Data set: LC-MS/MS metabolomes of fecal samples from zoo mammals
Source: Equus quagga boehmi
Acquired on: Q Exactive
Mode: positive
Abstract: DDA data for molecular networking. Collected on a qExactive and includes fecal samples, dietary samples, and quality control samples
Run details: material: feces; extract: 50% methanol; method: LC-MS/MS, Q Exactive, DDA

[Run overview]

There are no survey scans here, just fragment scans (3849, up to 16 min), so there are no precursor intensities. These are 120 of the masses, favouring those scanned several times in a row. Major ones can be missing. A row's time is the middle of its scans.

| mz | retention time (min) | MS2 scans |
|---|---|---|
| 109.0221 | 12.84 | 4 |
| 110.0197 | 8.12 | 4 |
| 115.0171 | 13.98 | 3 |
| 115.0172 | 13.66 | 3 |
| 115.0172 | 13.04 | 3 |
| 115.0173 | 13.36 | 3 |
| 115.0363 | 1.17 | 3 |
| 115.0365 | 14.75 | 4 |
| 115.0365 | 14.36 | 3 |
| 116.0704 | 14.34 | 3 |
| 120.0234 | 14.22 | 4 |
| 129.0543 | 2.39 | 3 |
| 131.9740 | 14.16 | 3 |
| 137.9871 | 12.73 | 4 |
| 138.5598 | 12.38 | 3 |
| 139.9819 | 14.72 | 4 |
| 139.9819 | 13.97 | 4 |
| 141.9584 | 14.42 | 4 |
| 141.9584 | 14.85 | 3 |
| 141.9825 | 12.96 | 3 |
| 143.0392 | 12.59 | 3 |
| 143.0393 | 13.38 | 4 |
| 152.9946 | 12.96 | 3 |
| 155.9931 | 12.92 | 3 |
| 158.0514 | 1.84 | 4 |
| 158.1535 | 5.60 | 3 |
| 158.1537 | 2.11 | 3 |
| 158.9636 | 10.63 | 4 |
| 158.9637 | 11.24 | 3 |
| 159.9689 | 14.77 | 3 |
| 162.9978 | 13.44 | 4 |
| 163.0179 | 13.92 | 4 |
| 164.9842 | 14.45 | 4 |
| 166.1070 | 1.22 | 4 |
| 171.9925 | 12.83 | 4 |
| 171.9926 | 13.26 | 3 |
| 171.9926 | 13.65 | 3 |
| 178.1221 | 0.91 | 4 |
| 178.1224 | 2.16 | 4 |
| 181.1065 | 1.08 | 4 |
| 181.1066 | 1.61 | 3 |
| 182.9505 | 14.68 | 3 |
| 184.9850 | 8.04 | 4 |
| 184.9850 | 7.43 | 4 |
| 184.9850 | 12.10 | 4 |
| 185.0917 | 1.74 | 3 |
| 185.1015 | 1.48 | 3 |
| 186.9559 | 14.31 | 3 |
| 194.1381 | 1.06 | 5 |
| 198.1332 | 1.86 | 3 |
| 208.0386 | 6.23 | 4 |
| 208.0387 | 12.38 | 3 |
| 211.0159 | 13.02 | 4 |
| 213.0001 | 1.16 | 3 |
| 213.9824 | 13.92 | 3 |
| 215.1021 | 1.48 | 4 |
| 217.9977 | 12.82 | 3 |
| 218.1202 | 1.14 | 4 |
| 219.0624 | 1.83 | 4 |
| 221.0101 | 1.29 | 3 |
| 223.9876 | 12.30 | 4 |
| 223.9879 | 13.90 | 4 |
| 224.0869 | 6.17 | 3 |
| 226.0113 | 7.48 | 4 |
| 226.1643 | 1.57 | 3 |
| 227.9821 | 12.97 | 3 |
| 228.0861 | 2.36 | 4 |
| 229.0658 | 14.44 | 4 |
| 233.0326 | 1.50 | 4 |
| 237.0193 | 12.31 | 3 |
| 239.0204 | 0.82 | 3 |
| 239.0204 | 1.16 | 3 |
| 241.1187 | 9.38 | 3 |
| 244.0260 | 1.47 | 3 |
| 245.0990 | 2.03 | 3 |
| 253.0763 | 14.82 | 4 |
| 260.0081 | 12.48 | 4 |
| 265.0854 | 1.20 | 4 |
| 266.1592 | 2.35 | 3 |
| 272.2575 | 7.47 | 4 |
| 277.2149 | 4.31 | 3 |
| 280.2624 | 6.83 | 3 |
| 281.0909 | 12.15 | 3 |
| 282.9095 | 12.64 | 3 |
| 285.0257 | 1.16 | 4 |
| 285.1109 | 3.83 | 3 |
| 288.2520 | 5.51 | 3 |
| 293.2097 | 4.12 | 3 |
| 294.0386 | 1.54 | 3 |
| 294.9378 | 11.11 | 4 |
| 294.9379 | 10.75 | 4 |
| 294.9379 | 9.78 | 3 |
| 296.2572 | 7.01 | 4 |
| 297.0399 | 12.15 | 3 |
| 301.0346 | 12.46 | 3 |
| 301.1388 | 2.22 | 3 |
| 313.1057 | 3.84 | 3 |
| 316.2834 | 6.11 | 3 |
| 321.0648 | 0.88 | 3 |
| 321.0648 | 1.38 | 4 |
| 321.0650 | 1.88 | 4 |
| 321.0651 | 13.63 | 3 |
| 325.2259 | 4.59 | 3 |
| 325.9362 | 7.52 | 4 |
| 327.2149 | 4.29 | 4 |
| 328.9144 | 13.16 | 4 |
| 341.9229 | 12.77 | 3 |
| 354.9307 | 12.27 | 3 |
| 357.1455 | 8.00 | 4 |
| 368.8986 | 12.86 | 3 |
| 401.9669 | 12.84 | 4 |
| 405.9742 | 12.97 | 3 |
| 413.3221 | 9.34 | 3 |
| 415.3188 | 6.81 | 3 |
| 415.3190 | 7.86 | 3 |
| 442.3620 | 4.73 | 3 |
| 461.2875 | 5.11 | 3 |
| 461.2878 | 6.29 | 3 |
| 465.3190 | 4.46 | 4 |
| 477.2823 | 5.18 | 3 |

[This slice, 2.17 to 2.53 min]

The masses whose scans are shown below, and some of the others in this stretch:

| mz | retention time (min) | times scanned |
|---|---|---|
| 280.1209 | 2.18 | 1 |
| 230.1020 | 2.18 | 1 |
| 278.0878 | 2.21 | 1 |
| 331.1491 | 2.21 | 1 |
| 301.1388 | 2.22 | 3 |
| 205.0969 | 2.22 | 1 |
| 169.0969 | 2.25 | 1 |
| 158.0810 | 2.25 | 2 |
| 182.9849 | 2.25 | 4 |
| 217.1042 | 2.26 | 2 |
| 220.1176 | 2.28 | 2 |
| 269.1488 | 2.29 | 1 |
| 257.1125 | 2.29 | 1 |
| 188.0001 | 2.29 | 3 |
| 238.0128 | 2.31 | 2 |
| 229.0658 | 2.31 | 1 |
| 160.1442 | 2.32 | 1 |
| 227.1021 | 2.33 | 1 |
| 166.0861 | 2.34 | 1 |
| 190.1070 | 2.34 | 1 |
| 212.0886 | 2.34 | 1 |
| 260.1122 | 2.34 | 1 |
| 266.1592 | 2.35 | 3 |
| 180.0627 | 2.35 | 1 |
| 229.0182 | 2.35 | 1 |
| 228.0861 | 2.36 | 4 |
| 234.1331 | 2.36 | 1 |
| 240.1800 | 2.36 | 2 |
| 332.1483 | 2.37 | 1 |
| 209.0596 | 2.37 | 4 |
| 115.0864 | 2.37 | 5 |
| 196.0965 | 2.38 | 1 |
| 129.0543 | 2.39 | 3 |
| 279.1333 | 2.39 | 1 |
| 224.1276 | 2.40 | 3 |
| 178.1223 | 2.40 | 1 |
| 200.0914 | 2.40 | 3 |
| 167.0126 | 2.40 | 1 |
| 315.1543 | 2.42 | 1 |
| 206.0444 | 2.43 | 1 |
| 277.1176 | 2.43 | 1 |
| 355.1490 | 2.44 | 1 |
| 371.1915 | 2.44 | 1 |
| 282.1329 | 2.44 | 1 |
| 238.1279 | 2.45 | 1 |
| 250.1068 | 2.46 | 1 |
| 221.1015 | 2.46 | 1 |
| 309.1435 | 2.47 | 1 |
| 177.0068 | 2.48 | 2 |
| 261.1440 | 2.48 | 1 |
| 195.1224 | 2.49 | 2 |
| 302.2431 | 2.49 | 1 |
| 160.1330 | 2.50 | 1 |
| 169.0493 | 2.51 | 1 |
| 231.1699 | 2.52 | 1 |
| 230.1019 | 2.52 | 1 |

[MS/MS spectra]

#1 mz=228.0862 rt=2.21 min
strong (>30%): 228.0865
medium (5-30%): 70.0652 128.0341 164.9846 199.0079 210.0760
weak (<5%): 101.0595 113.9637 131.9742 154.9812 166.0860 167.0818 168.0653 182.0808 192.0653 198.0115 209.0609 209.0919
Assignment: Neutral losses: H2O to 210.0760, 2 H2O to 192.0653, CH2O2 to 182.0808, C2H4O2 to 168.0653. Ion formula C10H14NO5+; adduct and structure open. This scan alone may not settle the call. (p = 0.97)

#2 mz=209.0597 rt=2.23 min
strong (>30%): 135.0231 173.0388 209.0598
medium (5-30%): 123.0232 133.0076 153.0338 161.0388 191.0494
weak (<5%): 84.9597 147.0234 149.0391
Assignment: Neutral losses: H2O to 191.0494, 2 H2O to 173.0388. Tentative formulas, best first: C14H9O2+, score 0.84. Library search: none.

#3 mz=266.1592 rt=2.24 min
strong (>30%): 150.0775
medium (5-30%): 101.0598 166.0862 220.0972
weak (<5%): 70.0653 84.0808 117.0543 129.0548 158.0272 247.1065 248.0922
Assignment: By mass alone: 150.0775 C6H8N5+, 101.0598 C5H9O2+. No formula scored well. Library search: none.

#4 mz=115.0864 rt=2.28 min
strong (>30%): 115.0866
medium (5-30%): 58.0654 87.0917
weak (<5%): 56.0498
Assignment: Neutral losses: CO to 87.0917. [M+H]+ of C5H10N2O; best candidate, uncertain: 1,3-Dimethyl-2-imidazolidinone, CN1CCN(C)C1=O. (p = 0.68).
Possible structures for C5H10N2O [M+H]+ (probability):
- 1,3-Dimethyl-2-imidazolidinone, CN1CCN(C)C1=O 0.68
- 1-methylpiperazin-2-one, CN1CCNCC1=O 0.07
- not listed 0.25

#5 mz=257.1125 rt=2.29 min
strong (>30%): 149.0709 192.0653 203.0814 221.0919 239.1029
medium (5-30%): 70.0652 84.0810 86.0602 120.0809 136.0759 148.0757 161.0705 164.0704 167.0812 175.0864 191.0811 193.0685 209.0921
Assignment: Ion C11H17N2O5+, likely [M+H]+ of C11H16N2O5; structure open. (p = 0.80)

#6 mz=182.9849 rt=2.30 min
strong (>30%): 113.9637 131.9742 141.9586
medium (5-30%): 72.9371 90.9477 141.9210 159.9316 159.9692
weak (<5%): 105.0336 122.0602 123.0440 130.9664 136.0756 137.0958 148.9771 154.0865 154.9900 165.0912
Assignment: Likely inorganic or metal-containing ion. (p = 0.80)

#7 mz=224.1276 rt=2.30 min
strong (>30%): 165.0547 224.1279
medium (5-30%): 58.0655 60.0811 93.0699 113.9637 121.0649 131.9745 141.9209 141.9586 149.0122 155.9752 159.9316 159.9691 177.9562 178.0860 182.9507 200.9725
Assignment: Neutral losses: C2H6O to 178.0860, C3H9N to 165.0547. Ion formula C12H18NO3+; adduct and structure open. This scan alone may not settle the call.

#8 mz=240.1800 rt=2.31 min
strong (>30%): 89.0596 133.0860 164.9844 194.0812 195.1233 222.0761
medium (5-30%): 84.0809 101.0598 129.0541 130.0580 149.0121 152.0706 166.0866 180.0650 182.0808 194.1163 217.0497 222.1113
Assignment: Neutral losses: C2H7N to 195.1233. Ion formula C10H26NO5+; adduct and structure open. This scan alone may not settle the call.

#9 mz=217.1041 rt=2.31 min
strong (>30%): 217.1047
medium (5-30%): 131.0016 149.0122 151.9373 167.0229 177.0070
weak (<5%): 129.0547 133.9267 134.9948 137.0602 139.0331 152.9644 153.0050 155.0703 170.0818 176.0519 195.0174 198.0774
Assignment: Ion formula probably C8H18NaO5+. This ion alone may not settle the call.

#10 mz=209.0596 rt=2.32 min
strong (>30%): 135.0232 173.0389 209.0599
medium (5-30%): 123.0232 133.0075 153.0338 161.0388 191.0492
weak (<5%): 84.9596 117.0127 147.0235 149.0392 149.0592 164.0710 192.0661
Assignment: Reads as calcium adduct ion (CaC8H13N2O2+). This scan alone may not settle the call. (p = 0.81)

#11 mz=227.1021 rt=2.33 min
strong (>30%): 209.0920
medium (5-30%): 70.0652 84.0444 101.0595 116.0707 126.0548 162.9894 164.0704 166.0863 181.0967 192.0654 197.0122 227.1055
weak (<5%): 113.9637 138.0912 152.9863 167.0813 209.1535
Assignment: Ion formula C10H15N2O4+; adduct and structure open. (p = 1.00)

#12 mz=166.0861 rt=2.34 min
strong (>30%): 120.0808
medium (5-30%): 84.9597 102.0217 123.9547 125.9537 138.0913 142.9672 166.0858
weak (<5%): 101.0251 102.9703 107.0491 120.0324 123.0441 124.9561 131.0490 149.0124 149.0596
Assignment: Ion formula C9H12NO2+; adduct and structure open. (p = 1.00).
Possible structures (probability):
- Cinnamic acid, O=C(O)C=Cc1ccccc1 as [M+NH4]+ 0.23
- Phenylalanine, NC(Cc1ccccc1)C(=O)O as [M+H]+ 0.09
- not listed 0.68

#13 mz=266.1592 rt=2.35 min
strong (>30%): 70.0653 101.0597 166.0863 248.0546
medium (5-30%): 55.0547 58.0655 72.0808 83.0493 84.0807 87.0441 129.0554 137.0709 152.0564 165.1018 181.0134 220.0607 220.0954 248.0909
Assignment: Ion formula probably C11H24NO6+. This ion alone may not settle the call. (p = 0.57)

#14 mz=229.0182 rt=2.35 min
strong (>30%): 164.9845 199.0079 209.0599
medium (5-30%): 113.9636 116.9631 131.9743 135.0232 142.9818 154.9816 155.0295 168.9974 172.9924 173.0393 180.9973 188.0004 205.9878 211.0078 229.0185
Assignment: Reads as iron adduct ion (FeC5H17O4S+). This scan alone may not settle the call. (p = 0.87)

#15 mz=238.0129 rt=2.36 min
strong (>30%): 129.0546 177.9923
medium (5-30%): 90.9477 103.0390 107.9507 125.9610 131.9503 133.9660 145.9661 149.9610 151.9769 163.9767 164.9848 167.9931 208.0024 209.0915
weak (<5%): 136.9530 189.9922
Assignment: Likely inorganic or metal-containing ion. (p = 0.80)

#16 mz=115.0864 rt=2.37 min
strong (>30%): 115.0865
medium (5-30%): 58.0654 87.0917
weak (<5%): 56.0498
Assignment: Neutral losses: CO to 87.0917. [M+H]+ of C5H10N2O; best candidate, uncertain: 1,3-Dimethyl-2-imidazolidinone, CN1CCN(C)C1=O. (p = 0.68).
Possible structures for C5H10N2O [M+H]+ (probability):
- 1,3-Dimethyl-2-imidazolidinone, CN1CCN(C)C1=O 0.68
- 1-methylpiperazin-2-one, CN1CCNCC1=O 0.07
- not listed 0.25

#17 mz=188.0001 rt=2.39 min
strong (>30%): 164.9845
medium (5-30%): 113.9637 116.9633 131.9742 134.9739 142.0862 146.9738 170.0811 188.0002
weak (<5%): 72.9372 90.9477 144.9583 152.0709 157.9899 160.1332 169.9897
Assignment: Likely inorganic or metal-containing ion. (p = 0.80)

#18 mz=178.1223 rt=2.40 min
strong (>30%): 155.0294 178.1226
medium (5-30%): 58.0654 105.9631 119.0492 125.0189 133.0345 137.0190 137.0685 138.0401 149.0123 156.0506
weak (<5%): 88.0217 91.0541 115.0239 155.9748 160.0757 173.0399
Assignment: Neutral losses: C3H9N to 119.0492. Ion formula probably C11H16NO+.

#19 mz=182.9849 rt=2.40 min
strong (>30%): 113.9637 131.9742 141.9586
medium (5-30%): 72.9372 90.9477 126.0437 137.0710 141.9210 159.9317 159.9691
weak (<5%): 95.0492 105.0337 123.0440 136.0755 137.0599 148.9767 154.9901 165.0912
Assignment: Likely inorganic or metal-containing ion. (p = 0.80)

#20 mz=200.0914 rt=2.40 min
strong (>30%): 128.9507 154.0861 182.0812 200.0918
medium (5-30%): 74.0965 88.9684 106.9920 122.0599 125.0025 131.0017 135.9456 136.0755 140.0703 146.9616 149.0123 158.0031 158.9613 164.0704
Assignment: Neutral losses: H2O to 182.0812, 2 H2O to 164.0704, CH2O2 to 154.0861, CH2O2 + H2O to 136.0755. Ion formula C9H14NO4+; adduct and structure open.

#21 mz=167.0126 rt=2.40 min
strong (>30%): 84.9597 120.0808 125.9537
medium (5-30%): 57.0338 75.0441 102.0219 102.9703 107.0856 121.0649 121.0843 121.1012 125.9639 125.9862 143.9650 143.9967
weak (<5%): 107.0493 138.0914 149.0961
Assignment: Reads as calcium adduct ion (CaC5H7N2O2+). This scan alone may not settle the call. (p = 0.84)

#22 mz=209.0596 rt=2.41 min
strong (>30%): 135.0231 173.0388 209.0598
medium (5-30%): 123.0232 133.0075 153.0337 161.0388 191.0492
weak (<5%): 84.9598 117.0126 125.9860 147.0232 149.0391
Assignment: Neutral losses: H2O to 191.0492, 2 H2O to 173.0388. Tentative formulas, best first: C14H9O2+, score 0.84. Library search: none.

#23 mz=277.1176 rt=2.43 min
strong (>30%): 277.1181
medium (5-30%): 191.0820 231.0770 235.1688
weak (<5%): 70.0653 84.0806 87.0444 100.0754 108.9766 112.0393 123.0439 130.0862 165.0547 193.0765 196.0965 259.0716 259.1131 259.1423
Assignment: Neutral losses: C2H6O to 231.0770. Ion formula probably C14H17N2O4+. (p = 0.62)

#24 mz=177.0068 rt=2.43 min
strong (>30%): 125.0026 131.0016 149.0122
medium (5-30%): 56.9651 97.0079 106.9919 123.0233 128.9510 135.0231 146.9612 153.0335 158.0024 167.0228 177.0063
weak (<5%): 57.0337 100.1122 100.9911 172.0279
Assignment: Reads as calcium adduct ion (CaC5H8NO2Na+). (p = 0.93)

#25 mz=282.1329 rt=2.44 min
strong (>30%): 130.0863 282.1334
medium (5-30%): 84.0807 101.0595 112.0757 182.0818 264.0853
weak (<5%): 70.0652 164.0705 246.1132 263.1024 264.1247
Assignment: Ion C14H20NO5+, likely [M+H]+ of C14H19NO5; structure open. (p = 0.87)

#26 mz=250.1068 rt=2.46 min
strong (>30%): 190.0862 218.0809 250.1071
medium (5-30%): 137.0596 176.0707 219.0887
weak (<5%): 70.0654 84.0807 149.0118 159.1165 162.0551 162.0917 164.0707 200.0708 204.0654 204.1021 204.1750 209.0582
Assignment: Ion formula C13H16NO4+; adduct and structure open. (p = 0.99)

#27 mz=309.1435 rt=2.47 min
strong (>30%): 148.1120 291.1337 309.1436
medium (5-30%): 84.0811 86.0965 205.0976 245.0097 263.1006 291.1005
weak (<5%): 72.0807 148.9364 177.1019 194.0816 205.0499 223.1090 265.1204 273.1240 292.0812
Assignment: Ion C15H21N2O5+, likely [M+H]+ of C15H20N2O5; structure open. (p = 0.76)

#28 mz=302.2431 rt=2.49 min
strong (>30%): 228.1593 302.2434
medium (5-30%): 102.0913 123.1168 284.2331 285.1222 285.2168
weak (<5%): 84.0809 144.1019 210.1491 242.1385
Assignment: Ion C15H32N3O3+, likely [M+H]+ of C15H31N3O3; structure open. (p = 0.76)

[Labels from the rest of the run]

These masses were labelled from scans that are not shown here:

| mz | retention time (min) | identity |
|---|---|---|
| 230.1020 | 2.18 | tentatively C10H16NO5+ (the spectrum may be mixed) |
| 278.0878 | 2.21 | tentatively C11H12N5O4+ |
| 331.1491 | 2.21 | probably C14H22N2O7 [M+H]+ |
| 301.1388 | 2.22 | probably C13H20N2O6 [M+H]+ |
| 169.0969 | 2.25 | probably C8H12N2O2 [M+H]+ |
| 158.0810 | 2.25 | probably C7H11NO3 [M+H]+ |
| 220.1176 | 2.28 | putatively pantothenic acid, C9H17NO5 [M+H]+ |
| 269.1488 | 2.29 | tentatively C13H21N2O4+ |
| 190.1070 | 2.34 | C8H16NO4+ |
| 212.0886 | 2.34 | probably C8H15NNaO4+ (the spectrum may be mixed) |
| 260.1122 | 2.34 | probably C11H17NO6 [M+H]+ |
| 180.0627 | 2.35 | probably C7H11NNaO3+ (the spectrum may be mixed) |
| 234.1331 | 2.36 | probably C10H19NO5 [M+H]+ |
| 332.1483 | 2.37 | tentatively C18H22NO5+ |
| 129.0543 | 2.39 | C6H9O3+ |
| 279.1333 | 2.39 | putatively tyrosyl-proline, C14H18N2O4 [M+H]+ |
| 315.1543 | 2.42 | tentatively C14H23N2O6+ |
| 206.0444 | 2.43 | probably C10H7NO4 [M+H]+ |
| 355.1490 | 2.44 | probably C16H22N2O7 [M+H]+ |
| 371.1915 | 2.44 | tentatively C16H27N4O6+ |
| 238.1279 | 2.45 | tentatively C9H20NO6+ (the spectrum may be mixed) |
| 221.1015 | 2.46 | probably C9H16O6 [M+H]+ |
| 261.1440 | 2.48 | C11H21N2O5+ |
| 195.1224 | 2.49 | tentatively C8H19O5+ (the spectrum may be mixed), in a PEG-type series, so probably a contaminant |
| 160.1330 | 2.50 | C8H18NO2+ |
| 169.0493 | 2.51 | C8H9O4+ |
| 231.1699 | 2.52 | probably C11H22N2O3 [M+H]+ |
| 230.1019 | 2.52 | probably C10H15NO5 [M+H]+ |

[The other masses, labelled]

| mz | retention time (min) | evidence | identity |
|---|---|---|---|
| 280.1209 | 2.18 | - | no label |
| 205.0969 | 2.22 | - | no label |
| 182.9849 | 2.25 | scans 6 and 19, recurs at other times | probably an inorganic or metal-containing ion (perhaps background, or a peak's tail) |
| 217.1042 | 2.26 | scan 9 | tentatively C8H18NaO5+ |
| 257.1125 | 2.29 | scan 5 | probably C11H16N2O5 [M+H]+ |
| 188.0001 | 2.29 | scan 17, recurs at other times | probably an inorganic or metal-containing ion (perhaps background, or a peak's tail) |
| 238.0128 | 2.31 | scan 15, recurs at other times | probably an inorganic or metal-containing ion (perhaps background, or a peak's tail) |
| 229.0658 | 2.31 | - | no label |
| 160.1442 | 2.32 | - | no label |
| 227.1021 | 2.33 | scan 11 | C10H15N2O4+ |
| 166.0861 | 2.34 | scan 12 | C9H12NO2+ |
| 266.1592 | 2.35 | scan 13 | tentatively C11H24NO6+ |
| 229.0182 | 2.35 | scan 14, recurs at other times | probably an iron adduct ion (perhaps background, or a peak's tail) |
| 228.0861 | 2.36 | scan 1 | probably C10H14NO5+ |
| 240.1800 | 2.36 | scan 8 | probably C10H26NO5+, in a PEG-type series, so probably a contaminant |
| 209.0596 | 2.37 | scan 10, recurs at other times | probably a calcium adduct ion (perhaps background, or a peak's tail) |
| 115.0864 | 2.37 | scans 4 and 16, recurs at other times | tentatively 1,3-Dimethyl-2-imidazolidinone, C5H10N2O [M+H]+ (perhaps background, or a peak's tail) |
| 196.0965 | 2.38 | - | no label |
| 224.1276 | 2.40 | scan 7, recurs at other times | probably C12H18NO3+ (perhaps background, or a peak's tail) |
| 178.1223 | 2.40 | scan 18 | tentatively C11H16NO+ |
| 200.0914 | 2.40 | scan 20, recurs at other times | probably C9H14NO4+ (perhaps background, or a peak's tail) |
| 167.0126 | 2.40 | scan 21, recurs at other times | probably a calcium adduct ion (perhaps background, or a peak's tail) |
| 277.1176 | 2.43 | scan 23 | tentatively C14H17N2O4+ |
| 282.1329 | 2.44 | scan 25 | probably C14H19NO5 [M+H]+ |
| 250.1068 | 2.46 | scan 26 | C13H16NO4+ |
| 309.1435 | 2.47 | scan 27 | probably C15H20N2O5 [M+H]+ |
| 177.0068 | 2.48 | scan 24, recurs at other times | probably a calcium adduct ion (perhaps background, or a peak's tail) |
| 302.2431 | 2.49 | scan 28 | probably C15H31N3O3 [M+H]+ |